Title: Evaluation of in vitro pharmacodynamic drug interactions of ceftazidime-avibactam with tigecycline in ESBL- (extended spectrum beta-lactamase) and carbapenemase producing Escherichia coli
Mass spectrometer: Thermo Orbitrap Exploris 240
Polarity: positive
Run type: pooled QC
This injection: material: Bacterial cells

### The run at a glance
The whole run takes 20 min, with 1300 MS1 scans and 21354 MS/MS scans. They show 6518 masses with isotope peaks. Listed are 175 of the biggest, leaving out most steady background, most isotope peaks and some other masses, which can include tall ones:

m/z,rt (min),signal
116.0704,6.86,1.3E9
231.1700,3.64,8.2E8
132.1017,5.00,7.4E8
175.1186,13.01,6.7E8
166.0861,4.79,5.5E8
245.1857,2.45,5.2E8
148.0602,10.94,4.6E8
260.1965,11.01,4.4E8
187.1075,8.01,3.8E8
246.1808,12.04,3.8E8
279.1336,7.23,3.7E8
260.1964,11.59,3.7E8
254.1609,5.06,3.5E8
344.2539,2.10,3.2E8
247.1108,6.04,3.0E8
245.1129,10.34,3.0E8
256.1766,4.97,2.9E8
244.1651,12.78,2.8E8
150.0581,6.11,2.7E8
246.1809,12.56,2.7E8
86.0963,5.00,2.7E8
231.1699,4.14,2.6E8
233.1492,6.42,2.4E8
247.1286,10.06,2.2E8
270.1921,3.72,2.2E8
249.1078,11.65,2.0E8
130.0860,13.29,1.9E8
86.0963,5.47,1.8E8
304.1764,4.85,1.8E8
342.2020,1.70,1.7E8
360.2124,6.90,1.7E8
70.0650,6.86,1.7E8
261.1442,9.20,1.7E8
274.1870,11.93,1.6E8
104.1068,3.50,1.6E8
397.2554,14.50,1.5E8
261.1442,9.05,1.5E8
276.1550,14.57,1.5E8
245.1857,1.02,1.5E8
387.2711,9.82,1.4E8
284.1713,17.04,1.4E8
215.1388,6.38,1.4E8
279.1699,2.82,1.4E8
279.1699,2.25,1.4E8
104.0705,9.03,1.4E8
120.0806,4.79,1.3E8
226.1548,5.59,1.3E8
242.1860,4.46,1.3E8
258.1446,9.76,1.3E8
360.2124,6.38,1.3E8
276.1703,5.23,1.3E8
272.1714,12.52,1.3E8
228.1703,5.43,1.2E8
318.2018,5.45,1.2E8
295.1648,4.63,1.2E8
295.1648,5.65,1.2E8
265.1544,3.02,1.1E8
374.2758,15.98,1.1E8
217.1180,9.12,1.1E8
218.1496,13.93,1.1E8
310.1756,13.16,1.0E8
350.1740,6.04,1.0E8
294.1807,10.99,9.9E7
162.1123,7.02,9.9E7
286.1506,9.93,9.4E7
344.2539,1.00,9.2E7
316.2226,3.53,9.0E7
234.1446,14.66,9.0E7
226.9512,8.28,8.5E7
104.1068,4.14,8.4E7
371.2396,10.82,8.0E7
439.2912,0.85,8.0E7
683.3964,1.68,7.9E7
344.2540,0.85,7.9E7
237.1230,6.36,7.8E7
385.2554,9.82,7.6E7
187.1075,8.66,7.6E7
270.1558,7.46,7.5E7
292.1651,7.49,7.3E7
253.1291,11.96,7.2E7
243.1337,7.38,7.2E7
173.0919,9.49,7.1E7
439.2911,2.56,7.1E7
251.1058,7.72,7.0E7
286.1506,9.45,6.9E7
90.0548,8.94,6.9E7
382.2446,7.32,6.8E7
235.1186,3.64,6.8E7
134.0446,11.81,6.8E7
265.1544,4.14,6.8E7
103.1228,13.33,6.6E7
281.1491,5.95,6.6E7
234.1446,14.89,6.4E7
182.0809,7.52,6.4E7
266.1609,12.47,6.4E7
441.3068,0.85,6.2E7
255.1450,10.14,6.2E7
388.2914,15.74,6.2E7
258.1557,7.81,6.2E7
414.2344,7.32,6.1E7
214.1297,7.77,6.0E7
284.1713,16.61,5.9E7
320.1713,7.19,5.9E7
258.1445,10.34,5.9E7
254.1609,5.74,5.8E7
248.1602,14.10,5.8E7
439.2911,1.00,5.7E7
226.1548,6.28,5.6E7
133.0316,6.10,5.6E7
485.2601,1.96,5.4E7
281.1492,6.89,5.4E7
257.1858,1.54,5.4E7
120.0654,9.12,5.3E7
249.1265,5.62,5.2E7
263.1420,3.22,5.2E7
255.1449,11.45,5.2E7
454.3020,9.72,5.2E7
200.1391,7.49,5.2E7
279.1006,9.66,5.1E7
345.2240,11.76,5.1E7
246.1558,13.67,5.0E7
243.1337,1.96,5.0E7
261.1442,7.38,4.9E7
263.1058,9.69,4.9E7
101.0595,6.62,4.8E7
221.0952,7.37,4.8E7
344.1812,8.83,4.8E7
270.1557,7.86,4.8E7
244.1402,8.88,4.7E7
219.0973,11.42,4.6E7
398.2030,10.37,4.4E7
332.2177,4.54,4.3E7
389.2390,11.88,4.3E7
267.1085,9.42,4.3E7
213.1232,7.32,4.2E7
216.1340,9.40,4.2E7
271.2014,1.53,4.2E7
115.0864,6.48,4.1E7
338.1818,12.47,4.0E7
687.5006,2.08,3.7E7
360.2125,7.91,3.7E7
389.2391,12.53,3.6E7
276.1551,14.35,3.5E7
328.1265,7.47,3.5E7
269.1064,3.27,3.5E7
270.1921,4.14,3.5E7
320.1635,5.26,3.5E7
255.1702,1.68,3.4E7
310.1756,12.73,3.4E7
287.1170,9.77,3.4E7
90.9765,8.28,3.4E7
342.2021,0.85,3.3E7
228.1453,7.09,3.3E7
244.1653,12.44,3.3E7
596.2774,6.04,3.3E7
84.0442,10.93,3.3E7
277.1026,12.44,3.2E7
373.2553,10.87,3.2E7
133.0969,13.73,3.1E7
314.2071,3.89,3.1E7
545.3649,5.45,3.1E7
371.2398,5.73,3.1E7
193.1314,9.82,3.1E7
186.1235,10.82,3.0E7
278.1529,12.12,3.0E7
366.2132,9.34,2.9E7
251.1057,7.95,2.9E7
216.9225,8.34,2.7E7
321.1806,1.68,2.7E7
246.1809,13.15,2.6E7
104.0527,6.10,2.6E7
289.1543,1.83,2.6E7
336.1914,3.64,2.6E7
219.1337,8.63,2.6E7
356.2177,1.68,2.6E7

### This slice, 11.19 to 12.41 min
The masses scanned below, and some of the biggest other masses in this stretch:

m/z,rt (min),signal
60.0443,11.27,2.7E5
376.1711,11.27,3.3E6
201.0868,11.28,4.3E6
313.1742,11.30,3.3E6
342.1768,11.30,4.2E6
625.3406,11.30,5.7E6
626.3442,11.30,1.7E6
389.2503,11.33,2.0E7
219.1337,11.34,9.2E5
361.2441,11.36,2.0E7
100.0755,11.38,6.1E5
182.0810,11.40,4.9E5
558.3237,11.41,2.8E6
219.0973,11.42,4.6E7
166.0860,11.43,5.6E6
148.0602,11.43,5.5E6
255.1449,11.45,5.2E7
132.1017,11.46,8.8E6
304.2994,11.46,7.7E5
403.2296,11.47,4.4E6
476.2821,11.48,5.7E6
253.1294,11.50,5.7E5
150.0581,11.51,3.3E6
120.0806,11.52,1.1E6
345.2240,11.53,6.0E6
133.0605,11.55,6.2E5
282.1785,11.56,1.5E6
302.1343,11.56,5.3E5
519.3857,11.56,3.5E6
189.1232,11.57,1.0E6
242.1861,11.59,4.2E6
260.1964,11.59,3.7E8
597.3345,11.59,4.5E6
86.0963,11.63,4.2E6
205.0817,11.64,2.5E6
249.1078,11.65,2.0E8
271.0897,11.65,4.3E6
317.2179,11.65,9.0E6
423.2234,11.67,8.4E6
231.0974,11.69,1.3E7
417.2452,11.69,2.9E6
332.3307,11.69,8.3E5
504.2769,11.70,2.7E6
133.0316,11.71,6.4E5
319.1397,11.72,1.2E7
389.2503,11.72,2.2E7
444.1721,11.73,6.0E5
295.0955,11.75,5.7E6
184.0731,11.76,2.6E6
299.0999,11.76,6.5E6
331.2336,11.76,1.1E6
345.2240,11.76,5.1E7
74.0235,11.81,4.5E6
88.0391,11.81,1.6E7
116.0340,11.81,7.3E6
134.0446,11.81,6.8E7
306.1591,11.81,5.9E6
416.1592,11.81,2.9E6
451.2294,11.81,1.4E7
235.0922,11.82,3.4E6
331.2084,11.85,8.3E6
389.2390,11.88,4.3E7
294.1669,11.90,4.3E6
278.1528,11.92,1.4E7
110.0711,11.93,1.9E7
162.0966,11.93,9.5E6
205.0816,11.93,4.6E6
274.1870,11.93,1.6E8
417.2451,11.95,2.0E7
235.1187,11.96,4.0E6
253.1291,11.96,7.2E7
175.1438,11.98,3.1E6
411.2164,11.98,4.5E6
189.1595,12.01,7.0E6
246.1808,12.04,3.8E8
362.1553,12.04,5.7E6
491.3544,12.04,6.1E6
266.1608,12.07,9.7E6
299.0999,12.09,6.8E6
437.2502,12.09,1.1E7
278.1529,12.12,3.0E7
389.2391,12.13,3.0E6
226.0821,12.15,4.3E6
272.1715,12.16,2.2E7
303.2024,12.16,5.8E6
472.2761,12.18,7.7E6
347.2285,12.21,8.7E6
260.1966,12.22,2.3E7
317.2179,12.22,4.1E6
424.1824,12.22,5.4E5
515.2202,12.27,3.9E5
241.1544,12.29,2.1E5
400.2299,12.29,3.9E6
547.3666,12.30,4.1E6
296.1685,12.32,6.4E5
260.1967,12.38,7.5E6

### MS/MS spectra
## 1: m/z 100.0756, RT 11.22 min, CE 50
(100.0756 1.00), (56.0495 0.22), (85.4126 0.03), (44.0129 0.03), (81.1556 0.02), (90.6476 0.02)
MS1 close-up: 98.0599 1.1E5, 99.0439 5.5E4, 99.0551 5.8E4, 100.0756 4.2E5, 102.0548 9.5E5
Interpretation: Ion formula C5H10NO+; adduct and structure open.
Assigned peaks: 100.0756: C5H10NO+ precursor; 56.0495: C3H6N+ loss of C2H4O; 44.0129: CH2NO+ loss of C4H8

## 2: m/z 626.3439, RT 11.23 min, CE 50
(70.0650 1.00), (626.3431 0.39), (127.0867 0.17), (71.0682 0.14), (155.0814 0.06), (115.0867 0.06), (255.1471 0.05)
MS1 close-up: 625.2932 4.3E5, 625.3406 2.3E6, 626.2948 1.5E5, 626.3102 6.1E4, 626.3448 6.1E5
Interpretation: Ion formula C26H45N10O8+; adduct and structure open. Class: Polypeptides. The selected precursor is its M+1 isotope peak.

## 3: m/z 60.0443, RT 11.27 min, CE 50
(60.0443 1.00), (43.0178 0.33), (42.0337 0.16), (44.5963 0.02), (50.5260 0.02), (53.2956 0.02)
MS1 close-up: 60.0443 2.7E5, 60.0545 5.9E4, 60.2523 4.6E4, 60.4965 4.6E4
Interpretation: Ion formula C2H6NO+; adduct and structure open. May be an in-source fragment.
Assigned peaks: 60.0443: C2H6NO+ precursor; 43.0178: C2H3O+ loss of NH3; 42.0337: C2H4N+ loss of H2O

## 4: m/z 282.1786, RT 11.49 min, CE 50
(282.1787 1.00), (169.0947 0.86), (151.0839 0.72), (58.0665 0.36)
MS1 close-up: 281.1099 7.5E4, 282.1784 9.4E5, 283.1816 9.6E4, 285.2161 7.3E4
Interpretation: Likely formula C12H25N3O3 ([M+Na]+, ion C12H25N3NaO3+). Class: Carboxylic acids and derivatives.
Assigned peaks: 282.1787: C12H25N3NaO3+ precursor; 169.0947: C6H14N2NaO2+; 151.0839: C6H12N2NaO+

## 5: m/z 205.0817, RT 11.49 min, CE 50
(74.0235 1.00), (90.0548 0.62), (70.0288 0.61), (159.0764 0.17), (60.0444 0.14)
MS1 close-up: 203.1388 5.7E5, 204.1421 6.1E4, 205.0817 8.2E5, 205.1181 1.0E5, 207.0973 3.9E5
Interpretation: Likely formula C7H12N2O5 ([M+H]+, ion C7H13N2O5+).
Ranked candidates for C7H12N2O5 [M+H]+: beta-aspartyl-alanine, CC(NC(=O)CC(N)C(=O)O)C(=O)O (38%); aspartylalanine, CC(NC(=O)C(N)CC(=O)O)C(=O)O (14%); Ala-asp, CC(N)C(=O)NC(CC(=O)O)C(=O)O (3%); something else (45%)
Assigned peaks: 159.0764: C6H11N2O3+ loss of CH2O2; 90.0548: C3H8NO2+; 74.0235: C2H4NO2+; 70.0288: C3H4NO+; 60.0444: C2H6NO+

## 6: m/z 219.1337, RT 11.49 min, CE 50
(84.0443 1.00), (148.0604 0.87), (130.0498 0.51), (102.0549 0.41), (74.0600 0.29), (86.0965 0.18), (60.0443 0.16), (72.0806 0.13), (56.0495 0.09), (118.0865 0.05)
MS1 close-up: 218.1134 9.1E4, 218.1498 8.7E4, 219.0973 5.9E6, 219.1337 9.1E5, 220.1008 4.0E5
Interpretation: Likely formula C9H18N2O4 ([M+H]+, ion C9H19N2O4+).
Assigned peaks: 148.0604: C5H10NO4+ loss of C4H9N; 130.0498: C5H8NO3+ loss of C4H11NO; 118.0865: C5H12NO2+; 102.0549: C4H8NO2+; 86.0965: C5H12N+; 84.0443: C4H6NO+; 74.0600: C3H8NO+; 72.0806: C4H10N+; 60.0443: C2H6NO+; 56.0495: C3H6N+

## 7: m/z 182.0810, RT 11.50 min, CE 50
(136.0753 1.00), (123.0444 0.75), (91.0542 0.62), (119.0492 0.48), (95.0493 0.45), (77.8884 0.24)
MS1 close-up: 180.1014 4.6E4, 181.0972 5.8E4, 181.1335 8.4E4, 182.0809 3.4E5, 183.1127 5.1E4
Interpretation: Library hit: Tyrosine; C9H11NO3; [M+H]+; NC(Cc1ccc(O)cc1)C(=O)O.
Assigned peaks: 136.0753: C8H10NO+ tyrosine immonium; 123.0444: C7H7O2+ loss of C2H5NO; 119.0492: C8H7O+ loss of CH5NO2; 95.0493: C6H7O+ (piece *c1ccc(O)cc1); 91.0542: C7H7+ benzyl/tropylium

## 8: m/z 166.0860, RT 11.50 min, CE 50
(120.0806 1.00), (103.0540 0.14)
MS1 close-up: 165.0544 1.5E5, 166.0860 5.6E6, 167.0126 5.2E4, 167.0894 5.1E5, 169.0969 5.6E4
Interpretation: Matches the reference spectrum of Phenylalanine. Formula C9H11NO2, ion [M+H]+, structure NC(Cc1ccccc1)C(=O)O.
Assigned peaks: 120.0806: C8H10N+ loss of CH2O2; 103.0540: C8H7+ loss of CH5NO2

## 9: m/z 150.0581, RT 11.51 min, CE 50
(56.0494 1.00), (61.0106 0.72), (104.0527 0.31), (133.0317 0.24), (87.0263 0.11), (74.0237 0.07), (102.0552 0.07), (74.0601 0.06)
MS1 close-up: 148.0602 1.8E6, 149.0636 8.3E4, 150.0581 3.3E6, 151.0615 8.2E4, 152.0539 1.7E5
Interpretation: Level 2: Methionine | C5H11NO2S | [M+H]+ | CSCCC(N)C(=O)O.
Assigned peaks: 133.0317: C5H9O2S+ loss of NH3; 104.0527: C4H10NS+ loss of CH2O2; 102.0552: C4H8NO2+ loss of CH4S; 87.0263: C4H7S+ loss of CH5NO2; 74.0601: C3H8NO+ loss of C2H4OS; 74.0237: C2H4NO2+ loss of C3H8S; 61.0106: C2H5S+ loss of C3H7NO2; 56.0494: C3H6N+ loss of C2H6O2S

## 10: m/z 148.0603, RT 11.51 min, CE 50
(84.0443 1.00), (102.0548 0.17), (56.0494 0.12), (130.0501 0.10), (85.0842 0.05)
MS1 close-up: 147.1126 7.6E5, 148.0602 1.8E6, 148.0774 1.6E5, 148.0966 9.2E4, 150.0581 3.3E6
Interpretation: Putatively glutamic acid (C5H9NO4, [M+H]+): NC(CCC(=O)O)C(=O)O.
Assigned peaks: 130.0501: C5H8NO3+ loss of H2O; 102.0548: C4H8NO2+ loss of CH2O2; 84.0443: C4H6NO+ loss of CH2O2 + H2O; 56.0494: C3H6N+ loss of C2H4O4

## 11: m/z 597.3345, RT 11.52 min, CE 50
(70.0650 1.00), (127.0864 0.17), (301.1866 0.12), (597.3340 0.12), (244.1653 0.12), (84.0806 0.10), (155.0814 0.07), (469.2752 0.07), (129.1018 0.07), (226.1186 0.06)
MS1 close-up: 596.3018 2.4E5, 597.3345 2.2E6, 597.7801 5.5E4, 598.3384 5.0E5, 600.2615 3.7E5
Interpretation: Likely formula C26H44N8O8 ([M+H]+, ion C26H45N8O8+).
Ranked candidates for C26H44N8O8 [M+H]+: CC(N)C(=O)NCC(=O)N1CCCC1C(=O)NC(C)C(=O)NCC(=O)N1CCCC1C(=O)NC(CCCCN)C(=O)O (in silico) (19%); something else (81%)
Assigned peaks: 597.3340: C26H45N8O8+ precursor; 469.2752: C21H37N6O6+; 301.1866: C13H25N4O4+; 244.1653: C11H22N3O3+; 226.1186: C10H16N3O3+; 155.0814: C7H11N2O2+; 129.1018: C6H13N2O+; 127.0864: C6H11N2O+; 84.0806: C5H10N+; 70.0650: C4H8N+

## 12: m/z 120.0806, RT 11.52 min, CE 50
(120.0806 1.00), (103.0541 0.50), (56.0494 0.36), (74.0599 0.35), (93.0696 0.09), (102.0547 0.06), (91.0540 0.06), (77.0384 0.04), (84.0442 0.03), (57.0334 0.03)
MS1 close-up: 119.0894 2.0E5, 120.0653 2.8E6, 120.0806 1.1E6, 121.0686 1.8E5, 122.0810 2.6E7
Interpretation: Ion formula C8H10N+; adduct and structure open. May be an in-source fragment.
Assigned peaks: 120.0806: C8H10N+ precursor; 103.0541: C8H7+ loss of NH3; 93.0696: C7H9+ loss of HCN; 91.0540: C7H7+ loss of CH3N; 77.0384: C6H5+ loss of C2H5N; 56.0494: C3H6N+ loss of C5H4

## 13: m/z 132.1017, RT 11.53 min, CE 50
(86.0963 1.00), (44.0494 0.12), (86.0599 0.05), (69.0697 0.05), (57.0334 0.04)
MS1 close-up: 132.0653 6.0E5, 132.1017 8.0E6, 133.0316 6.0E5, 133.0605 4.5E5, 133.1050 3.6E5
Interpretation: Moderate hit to Leucine, CC(C)CC(N)C(=O)O; C6H13NO2 as [M+H]+. The formula is firmer than the structure. The spectrum does not separate it from Norleucine (CCCCC(N)C(=O)O).
Assigned peaks: 86.0963: C5H12N+ loss of CH2O2; 69.0697: C5H9+ loss of CH5NO2; 44.0494: C2H6N+ loss of C4H8O2

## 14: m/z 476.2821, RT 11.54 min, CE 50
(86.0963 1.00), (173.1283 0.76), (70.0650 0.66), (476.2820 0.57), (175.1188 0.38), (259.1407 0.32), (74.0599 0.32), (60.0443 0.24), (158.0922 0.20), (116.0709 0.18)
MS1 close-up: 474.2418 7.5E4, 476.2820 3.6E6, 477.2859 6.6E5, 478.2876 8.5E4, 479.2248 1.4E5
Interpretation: Likely formula C19H37N7O7 ([M+H]+, ion C19H38N7O7+).
Ranked candidates for C19H37N7O7 [M+H]+: CCC(C)C(NC(=O)C(N)CO)C(=O)NC(C(=O)NC(CCCNC(=N)N)C(=O)O)C(C)O (in silico) (19%); something else (81%)
Assigned peaks: 476.2820: C19H38N7O7+ precursor; 259.1407: C10H19N4O4+; 175.1188: C6H15N4O2+; 173.1283: C8H17N2O2+; 158.0922: C6H12N3O2+; 116.0709: C5H10NO2+; 86.0963: C5H12N+; 74.0599: C3H8NO+; 70.0650: C4H8N+; 60.0443: C2H6NO+

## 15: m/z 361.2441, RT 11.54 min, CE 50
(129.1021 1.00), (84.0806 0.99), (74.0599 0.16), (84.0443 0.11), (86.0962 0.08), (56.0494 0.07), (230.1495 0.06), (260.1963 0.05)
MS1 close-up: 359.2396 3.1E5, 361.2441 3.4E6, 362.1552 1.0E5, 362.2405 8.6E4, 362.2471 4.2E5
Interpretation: Likely formula C16H32N4O5 ([M+H]+, ion C16H33N4O5+).
Ranked candidates for C16H32N4O5 [M+H]+: Thr-Lys-Leu, CC(C)CC(NC(=O)C(CCCCN)NC(=O)C(N)C(C)O)C(=O)O (27%); Thr-Lys-Ile, CCC(C)C(NC(=O)C(CCCCN)NC(=O)C(N)C(C)O)C(=O)O (5%); something else (68%)
Assigned peaks: 260.1963: C12H26N3O3+; 230.1495: C10H20N3O3+; 129.1021: C6H13N2O+; 86.0962: C5H12N+; 84.0806: C5H10N+; 84.0443: C4H6NO+; 74.0599: C3H8NO+; 56.0494: C3H6N+

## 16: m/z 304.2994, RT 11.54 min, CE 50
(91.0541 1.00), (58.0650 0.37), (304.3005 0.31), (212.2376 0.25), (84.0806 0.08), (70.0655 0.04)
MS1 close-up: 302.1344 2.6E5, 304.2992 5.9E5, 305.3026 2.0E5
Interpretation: Ion formula C21H38N+; adduct and structure open. Class: Benzene and substituted derivatives.
Assigned peaks: 304.3005: C21H38N+ precursor; 212.2376: C14H30N+ loss of C7H8; 91.0541: C7H7+; 84.0806: C5H10N+; 70.0655: C4H8N+; 58.0650: C3H8N+

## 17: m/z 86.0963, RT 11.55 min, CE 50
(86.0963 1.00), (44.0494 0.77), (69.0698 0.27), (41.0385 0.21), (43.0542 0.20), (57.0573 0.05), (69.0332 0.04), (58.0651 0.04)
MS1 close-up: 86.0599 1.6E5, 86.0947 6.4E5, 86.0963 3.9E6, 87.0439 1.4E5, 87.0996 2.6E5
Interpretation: Ion formula C5H12N+; adduct and structure open.
Assigned peaks: 86.0963: C5H12N+ precursor; 69.0698: C5H9+ loss of NH3; 58.0651: C3H8N+ loss of C2H4; 44.0494: C2H6N+ loss of C3H6; 43.0542: C3H7+ loss of C2H5N; 41.0385: C3H5+ loss of C2H7N

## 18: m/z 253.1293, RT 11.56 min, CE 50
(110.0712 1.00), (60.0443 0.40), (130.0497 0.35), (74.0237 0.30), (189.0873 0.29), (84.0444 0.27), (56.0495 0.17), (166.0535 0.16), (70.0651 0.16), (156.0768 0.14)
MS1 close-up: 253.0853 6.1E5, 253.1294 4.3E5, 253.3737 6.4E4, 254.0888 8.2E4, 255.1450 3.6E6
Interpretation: Likely formula C11H16N4O3 ([M+H]+, ion C11H17N4O3+). Class: Carboxylic acids and derivatives.
Ranked candidates for C11H16N4O3 [M+H]+: Histidylproline, NC(Cc1c[nH]cn1)C(=O)N1CCCC1C(=O)O (21%); something else (79%)
Assigned peaks: 156.0768: C6H10N3O2+ loss of C5H7NO; 130.0497: C5H8NO3+; 110.0712: C5H8N3+; 84.0444: C4H6NO+; 74.0237: C2H4NO2+; 70.0651: C4H8N+; 60.0443: C2H6NO+; 56.0495: C3H6N+

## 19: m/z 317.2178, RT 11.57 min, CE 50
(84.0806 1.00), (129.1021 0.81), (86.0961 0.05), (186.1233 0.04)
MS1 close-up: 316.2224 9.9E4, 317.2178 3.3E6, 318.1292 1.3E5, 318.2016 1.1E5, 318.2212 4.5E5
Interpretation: Likely formula C14H28N4O4 ([M+H]+, ion C14H29N4O4+).
Assigned peaks: 186.1233: C8H16N3O2+; 129.1021: C6H13N2O+; 86.0961: C5H12N+; 84.0806: C5H10N+

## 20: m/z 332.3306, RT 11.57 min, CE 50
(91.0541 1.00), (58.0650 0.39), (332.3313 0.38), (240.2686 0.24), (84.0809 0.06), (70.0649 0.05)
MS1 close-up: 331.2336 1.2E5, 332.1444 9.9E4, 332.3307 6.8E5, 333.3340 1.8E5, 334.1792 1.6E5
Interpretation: Ion formula C23H42N+; adduct and structure open.
Assigned peaks: 332.3313: C23H42N+ precursor; 240.2686: C16H34N+ loss of C7H8; 91.0541: C7H7+; 84.0809: C5H10N+; 70.0649: C4H8N+; 58.0650: C3H8N+

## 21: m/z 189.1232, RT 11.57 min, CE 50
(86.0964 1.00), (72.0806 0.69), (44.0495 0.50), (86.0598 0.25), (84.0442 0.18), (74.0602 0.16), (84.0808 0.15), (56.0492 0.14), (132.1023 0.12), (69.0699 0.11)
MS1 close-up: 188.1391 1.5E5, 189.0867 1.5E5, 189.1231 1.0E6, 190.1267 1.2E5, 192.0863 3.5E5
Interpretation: Likely formula C8H16N2O3 ([M+H]+, ion C8H17N2O3+). Class: Carboxylic acids and derivatives.
Assigned peaks: 132.1023: C6H14NO2+ loss of C2H3NO; 86.0964: C5H12N+; 86.0598: C4H8NO+; 84.0808: C5H10N+; 84.0442: C4H6NO+; 74.0602: C3H8NO+; 72.0806: C4H10N+; 69.0699: C5H9+; 56.0492: C3H6N+; 44.0495: C2H6N+

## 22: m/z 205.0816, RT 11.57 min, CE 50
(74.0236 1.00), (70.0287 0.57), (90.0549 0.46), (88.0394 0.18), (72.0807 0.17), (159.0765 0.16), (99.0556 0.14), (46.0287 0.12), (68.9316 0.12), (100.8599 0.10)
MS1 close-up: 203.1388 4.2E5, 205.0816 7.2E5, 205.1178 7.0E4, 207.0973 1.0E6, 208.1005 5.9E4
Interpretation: Likely formula C7H12N2O5 ([M+H]+, ion C7H13N2O5+).
Ranked candidates for C7H12N2O5 [M+H]+: beta-aspartyl-alanine, CC(NC(=O)CC(N)C(=O)O)C(=O)O (38%); aspartylalanine, CC(NC(=O)C(N)CC(=O)O)C(=O)O (14%); Ala-asp, CC(N)C(=O)NC(CC(=O)O)C(=O)O (3%); something else (45%)
Assigned peaks: 159.0765: C6H11N2O3+ loss of CH2O2; 99.0556: C4H7N2O+; 90.0549: C3H8NO2+; 88.0394: C3H6NO2+; 74.0236: C2H4NO2+; 72.0807: C4H10N+; 70.0287: C3H4NO+; 46.0287: CH4NO+

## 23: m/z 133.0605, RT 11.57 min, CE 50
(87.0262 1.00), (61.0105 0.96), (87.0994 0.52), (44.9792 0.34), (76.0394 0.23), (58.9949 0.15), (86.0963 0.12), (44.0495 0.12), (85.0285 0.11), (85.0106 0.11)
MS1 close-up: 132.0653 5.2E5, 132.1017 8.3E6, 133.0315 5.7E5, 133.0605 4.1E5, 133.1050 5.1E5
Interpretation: Likely formula C4H8N2O3 ([M+H]+, ion C4H9N2O3+). Much of the strong signal is not assigned to this ion. The spectrum may be mixed.

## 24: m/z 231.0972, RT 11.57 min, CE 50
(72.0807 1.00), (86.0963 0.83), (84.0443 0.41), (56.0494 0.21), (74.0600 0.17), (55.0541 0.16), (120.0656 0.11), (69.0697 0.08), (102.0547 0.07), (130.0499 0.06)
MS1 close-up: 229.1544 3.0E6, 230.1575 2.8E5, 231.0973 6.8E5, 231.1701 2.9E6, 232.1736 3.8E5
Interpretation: Ion formula C9H15N2O5+; adduct and structure open.
Ranked candidates: Glu-Thr, CC(O)C(NC(=O)C(N)CCC(=O)O)C(=O)O as [M+H-H2O]+ (18%); CC(O)C(NC(=O)C1CCC(=O)N1)C(=O)O as [M+H]+ (14%); something else (68%)
Assigned peaks: 130.0499: C5H8NO3+; 120.0656: C4H10NO3+; 102.0547: C4H8NO2+; 86.0963: C5H12N+; 84.0443: C4H6NO+; 74.0600: C3H8NO+; 72.0807: C4H10N+; 69.0697: C5H9+; 56.0494: C3H6N+; 55.0541: C4H7+

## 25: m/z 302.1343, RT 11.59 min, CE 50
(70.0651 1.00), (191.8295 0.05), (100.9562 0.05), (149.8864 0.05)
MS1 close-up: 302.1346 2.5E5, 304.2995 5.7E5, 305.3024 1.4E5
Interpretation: Tentative composition C12H20N3O6+.
Ranked candidates for C12H19N3O6 [M+H]+: Glypromate, NCC(=O)N1CCCC1C(=O)NC(CCC(=O)O)C(=O)O (34%); something else (66%)
Assigned peaks: 70.0651: C4H8N+

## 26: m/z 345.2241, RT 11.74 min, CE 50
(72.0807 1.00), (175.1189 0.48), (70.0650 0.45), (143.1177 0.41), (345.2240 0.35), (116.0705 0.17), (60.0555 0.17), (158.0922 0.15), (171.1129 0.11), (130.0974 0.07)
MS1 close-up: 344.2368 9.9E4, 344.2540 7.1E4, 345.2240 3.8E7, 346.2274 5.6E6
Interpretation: Likely formula C14H28N6O4 ([M+H]+, ion C14H29N6O4+). Class: Polypeptides.
Ranked candidates for C14H28N6O4 [M+H]+: alanylvalylarginine, CC(N)C(=O)NC(C(=O)NC(CCCN=C(N)N)C(=O)O)C(C)C (38%); something else (62%)
Assigned peaks: 345.2240: C14H29N6O4+ precursor; 175.1189: C6H15N4O2+; 171.1129: C8H15N2O2+; 158.0922: C6H12N3O2+; 143.1177: C7H15N2O+; 130.0974: C5H12N3O+; 116.0705: C5H10NO2+; 72.0807: C4H10N+; 70.0650: C4H8N+

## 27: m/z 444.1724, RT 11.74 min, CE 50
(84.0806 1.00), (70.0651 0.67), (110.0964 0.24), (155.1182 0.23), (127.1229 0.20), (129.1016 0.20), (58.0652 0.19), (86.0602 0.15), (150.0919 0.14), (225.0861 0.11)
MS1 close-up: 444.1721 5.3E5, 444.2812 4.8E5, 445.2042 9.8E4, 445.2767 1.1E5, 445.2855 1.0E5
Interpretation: Small ions: 155.1182 C8H15N2O+, 127.1229 C7H15N2+, 110.0964 C7H12N+, 86.0602 C4H8NO+, 84.0806 C5H10N+, 70.0651 C4H8N+, 58.0652 C3H8N+. Possible markers: 84.0806 (lysine or pipecolate immonium), 70.0651 (proline immonium). Formula candidates: C17H26N5O9+ 0.19. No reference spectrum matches. The spectrum may be mixed.

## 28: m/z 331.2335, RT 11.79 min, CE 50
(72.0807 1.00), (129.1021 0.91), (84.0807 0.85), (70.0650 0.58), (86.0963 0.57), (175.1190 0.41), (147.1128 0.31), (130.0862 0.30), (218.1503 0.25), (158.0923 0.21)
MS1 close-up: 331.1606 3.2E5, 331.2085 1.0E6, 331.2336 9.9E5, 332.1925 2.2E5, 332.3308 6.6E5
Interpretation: Likely formula C15H30N4O4 ([M+H]+, ion C15H31N4O4+).
Assigned peaks: 218.1503: C9H20N3O3+; 175.1190: C6H15N4O2+; 158.0923: C6H12N3O2+; 147.1128: C6H15N2O2+; 130.0862: C6H12NO2+; 129.1021: C6H13N2O+; 86.0963: C5H12N+; 84.0807: C5H10N+; 72.0807: C4H10N+; 70.0650: C4H8N+

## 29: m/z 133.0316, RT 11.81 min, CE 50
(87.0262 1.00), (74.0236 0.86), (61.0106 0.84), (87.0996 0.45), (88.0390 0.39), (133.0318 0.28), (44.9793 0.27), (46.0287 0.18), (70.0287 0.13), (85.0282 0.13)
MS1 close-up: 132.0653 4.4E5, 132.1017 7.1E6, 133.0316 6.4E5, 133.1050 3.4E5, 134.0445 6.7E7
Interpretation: Ion formula C5H9O2S+; adduct and structure open.
Assigned peaks: 133.0318: C5H9O2S+ precursor; 87.0262: C4H7S+ loss of CH2O2; 85.0282: C4H5O2+ loss of CH4S; 61.0106: C2H5S+ loss of C3H4O2; 44.9793: CHS+ loss of C4H8O2

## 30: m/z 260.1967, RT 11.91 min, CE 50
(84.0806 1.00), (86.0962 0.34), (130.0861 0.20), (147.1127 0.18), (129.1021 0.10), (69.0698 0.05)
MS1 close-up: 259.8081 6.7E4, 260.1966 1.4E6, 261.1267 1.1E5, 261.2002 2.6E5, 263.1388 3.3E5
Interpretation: This mass peaks at the same time as that of scan 4, and together they fit one molecule, C12H25N3O3, as [M+Na]+ there and [M+H]+ here. C12H25N3O3, seen as [M+H]+. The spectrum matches H-Lys-Leu-OH, CC(C)CC(NC(=O)C(N)CCCCN)C(=O)O (MSI level 2). The spectrum does not separate it from isoleucyl-lysine (CCC(C)C(N)C(=O)NC(CCCCN)C(=O)O).
Assigned peaks: 147.1127: C6H15N2O2+; 130.0861: C6H12NO2+; 129.1021: C6H13N2O+; 86.0962: C5H12N+; 84.0806: C5H10N+

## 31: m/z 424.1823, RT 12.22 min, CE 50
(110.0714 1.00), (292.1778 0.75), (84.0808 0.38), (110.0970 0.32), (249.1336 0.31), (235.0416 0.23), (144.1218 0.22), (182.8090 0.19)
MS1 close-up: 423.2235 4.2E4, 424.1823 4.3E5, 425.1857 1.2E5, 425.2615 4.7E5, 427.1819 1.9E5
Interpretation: Small ions: 110.0714 C5H8N3+, 84.0808 C5H10N+. Possible markers: 110.0714 (histidine immonium), 84.0808 (lysine or pipecolate immonium). Formula candidates: C18H26N5O7+ 0.16. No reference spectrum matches.

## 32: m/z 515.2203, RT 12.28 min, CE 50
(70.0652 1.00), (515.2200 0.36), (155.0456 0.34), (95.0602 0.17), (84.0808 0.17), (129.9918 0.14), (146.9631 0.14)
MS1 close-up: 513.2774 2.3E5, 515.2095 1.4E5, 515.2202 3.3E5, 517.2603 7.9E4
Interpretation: Small ions: 95.0602 C5H7N2+, 84.0808 C5H10N+, 70.0652 C4H8N+. Possible markers: 84.0808 (lysine or pipecolate immonium), 70.0652 (proline immonium). No formula scored well. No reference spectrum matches.

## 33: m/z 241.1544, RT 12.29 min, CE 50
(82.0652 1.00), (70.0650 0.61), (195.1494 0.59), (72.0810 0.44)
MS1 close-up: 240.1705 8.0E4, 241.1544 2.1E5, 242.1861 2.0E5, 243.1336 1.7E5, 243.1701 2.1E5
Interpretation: Likely formula C12H20N2O3 ([M+H]+, ion C12H21N2O3+).
Assigned peaks: 195.1494: C11H19N2O+ loss of CH2O2; 82.0652: C5H8N+; 72.0810: C4H10N+; 70.0650: C4H8N+

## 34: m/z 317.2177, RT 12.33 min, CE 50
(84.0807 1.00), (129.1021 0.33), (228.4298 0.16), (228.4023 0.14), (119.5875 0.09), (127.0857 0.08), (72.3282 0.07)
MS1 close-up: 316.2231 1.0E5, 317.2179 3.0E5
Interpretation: Tentative composition C14H29N4O4+.
Assigned peaks: 129.1021: C6H13N2O+; 127.0857: C6H11N2O+; 84.0807: C5H10N+

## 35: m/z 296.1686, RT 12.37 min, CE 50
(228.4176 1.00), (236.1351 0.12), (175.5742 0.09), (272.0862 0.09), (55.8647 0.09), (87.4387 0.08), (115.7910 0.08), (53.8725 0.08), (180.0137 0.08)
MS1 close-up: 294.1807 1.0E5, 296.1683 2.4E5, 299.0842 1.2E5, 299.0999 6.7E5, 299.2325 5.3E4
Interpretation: Ion formula C11H23N5NaO3+; adduct and structure open. A better scan would help confirm this. Much of the strong signal is not assigned to this ion.

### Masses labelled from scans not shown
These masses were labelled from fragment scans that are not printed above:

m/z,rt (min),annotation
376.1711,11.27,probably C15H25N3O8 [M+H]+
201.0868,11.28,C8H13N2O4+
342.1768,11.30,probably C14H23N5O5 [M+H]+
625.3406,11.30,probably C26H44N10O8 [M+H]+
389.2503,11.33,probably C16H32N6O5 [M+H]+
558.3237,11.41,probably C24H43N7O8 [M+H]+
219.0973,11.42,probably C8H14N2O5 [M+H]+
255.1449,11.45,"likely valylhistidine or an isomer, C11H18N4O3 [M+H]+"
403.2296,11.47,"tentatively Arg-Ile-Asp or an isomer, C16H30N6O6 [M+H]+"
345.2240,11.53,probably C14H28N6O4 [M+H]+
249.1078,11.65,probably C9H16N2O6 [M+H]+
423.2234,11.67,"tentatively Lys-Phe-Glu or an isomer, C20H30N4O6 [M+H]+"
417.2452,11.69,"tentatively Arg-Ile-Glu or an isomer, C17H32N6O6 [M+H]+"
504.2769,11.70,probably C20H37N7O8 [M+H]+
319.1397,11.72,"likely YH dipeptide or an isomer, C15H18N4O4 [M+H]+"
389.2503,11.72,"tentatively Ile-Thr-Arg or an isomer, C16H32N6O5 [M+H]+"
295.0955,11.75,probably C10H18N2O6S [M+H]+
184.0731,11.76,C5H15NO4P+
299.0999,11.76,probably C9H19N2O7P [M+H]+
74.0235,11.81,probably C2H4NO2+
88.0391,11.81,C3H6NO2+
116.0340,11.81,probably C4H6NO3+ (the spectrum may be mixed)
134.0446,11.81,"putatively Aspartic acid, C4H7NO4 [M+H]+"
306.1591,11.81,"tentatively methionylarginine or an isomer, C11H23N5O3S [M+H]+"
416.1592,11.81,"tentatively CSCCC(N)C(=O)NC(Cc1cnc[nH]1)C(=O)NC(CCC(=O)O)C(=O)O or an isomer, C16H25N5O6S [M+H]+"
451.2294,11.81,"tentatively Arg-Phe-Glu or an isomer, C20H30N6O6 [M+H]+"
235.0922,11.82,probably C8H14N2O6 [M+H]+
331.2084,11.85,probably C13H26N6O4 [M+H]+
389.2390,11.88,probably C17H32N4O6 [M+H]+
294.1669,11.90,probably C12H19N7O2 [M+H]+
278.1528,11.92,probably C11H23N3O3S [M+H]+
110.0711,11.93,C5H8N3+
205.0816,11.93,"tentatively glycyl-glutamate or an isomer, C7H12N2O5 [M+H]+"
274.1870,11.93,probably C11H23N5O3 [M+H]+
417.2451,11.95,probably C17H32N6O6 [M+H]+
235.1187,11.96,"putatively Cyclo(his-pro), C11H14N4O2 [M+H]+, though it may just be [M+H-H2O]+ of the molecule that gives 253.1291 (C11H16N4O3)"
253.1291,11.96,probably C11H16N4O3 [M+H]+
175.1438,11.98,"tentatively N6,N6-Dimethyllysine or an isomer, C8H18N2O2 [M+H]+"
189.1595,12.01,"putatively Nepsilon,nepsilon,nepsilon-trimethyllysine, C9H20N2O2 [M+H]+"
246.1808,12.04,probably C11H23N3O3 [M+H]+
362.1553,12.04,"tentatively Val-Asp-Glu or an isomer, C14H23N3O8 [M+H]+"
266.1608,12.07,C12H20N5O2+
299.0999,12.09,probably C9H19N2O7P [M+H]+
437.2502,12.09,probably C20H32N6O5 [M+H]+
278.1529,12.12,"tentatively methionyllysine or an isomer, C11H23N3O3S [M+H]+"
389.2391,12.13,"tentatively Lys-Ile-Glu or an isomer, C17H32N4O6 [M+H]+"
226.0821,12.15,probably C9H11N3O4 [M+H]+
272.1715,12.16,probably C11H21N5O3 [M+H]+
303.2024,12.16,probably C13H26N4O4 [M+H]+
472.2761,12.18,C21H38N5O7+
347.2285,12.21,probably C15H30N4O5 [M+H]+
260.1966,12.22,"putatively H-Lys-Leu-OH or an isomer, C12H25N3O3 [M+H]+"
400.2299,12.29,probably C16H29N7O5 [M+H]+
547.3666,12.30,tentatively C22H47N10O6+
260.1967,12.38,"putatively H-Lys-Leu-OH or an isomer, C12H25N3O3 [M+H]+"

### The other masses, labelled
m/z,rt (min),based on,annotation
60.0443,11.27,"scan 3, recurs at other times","C2H6NO+ (perhaps background, or a peak's tail)"
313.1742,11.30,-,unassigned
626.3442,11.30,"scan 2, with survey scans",probably an isotope peak of 625.3406
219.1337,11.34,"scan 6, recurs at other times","probably C9H18N2O4 [M+H]+ (perhaps background, or a peak's tail)"
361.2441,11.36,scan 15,probably C16H32N4O5 [M+H]+
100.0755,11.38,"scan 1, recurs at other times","C5H10NO+ (perhaps background, or a peak's tail)"
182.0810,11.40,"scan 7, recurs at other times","putatively Tyrosine, C9H11NO3 [M+H]+ (perhaps background, or a peak's tail)"
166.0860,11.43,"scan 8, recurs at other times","putatively Phenylalanine, C9H11NO2 [M+H]+ (perhaps background, or a peak's tail)"
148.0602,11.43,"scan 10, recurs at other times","putatively glutamic acid, C5H9NO4 [M+H]+ (perhaps background, or a peak's tail)"
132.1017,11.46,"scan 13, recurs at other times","tentatively Leucine or an isomer, C6H13NO2 [M+H]+ (perhaps background, or a peak's tail)"
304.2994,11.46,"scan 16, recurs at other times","C21H38N+ (perhaps background, or a peak's tail)"
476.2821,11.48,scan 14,probably C19H37N7O7 [M+H]+
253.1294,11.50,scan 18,probably C11H16N4O3 [M+H]+
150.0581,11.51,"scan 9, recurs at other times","putatively Methionine, C5H11NO2S [M+H]+ (perhaps background, or a peak's tail)"
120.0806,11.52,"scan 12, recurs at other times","C8H10N+ (perhaps background, or a peak's tail)"
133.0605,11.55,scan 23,probably C4H8N2O3 [M+H]+ (the spectrum may be mixed)
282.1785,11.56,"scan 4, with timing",probably [M+Na]+ of the molecule that gives 260.1964 (putatively H-Lys-Leu-OH or an isomer)
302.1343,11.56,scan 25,tentatively C12H20N3O6+
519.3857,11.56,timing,probably [2M+H]+ of the molecule that gives 260.1964 (putatively H-Lys-Leu-OH or an isomer)
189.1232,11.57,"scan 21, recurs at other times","probably C8H16N2O3 [M+H]+ (perhaps background, or a peak's tail)"
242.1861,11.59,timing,probably [M+H-H2O]+ of the molecule that gives 260.1964 (putatively H-Lys-Leu-OH or an isomer)
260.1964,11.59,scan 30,"putatively H-Lys-Leu-OH or an isomer, C12H25N3O3 [M+H]+"
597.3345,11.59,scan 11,probably C26H44N8O8 [M+H]+
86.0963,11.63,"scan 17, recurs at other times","C5H12N+ (perhaps background, or a peak's tail)"
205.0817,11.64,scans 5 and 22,probably C7H12N2O5 [M+H]+
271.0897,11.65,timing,probably [M+Na]+ of the molecule that gives 249.1078 (C9H16N2O6)
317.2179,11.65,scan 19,probably C14H28N4O4 [M+H]+
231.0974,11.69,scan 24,C9H15N2O5+
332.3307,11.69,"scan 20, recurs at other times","C23H42N+ (perhaps background, or a peak's tail)"
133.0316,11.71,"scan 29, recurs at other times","C5H9O2S+ (perhaps background, or a peak's tail)"
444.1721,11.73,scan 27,unassigned
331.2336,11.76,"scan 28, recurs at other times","probably C15H30N4O4 [M+H]+ (perhaps background, or a peak's tail)"
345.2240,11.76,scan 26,probably C14H28N6O4 [M+H]+
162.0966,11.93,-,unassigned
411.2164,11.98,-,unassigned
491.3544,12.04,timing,probably [2M+H]+ of the molecule that gives 246.1808 (C11H23N3O3)
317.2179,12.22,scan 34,tentatively C14H29N4O4+
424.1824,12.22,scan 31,unassigned
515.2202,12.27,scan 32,unassigned
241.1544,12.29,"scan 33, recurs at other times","probably C12H20N2O3 [M+H]+ (perhaps background, or a peak's tail)"
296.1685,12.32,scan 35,probably C11H23N5NaO3+ (the spectrum may be mixed)

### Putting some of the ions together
- At 11.59 min, 4 masses probably come from one molecule, putatively H-Lys-Leu-OH or an isomer (C12H25N3O3): 260.1964 [M+H]+, 282.1785 [M+Na]+, 242.1861 [M+H-H2O]+ and 519.3857 [2M+H]+.
- At 11.65 min, 2 masses probably come from one molecule, C9H16N2O6: 249.1078 [M+H]+ and 271.0897 [M+Na]+.
- At 12.04 min, 2 masses probably come from one molecule, C11H23N3O3: 246.1808 [M+H]+ and 491.3544 [2M+H]+.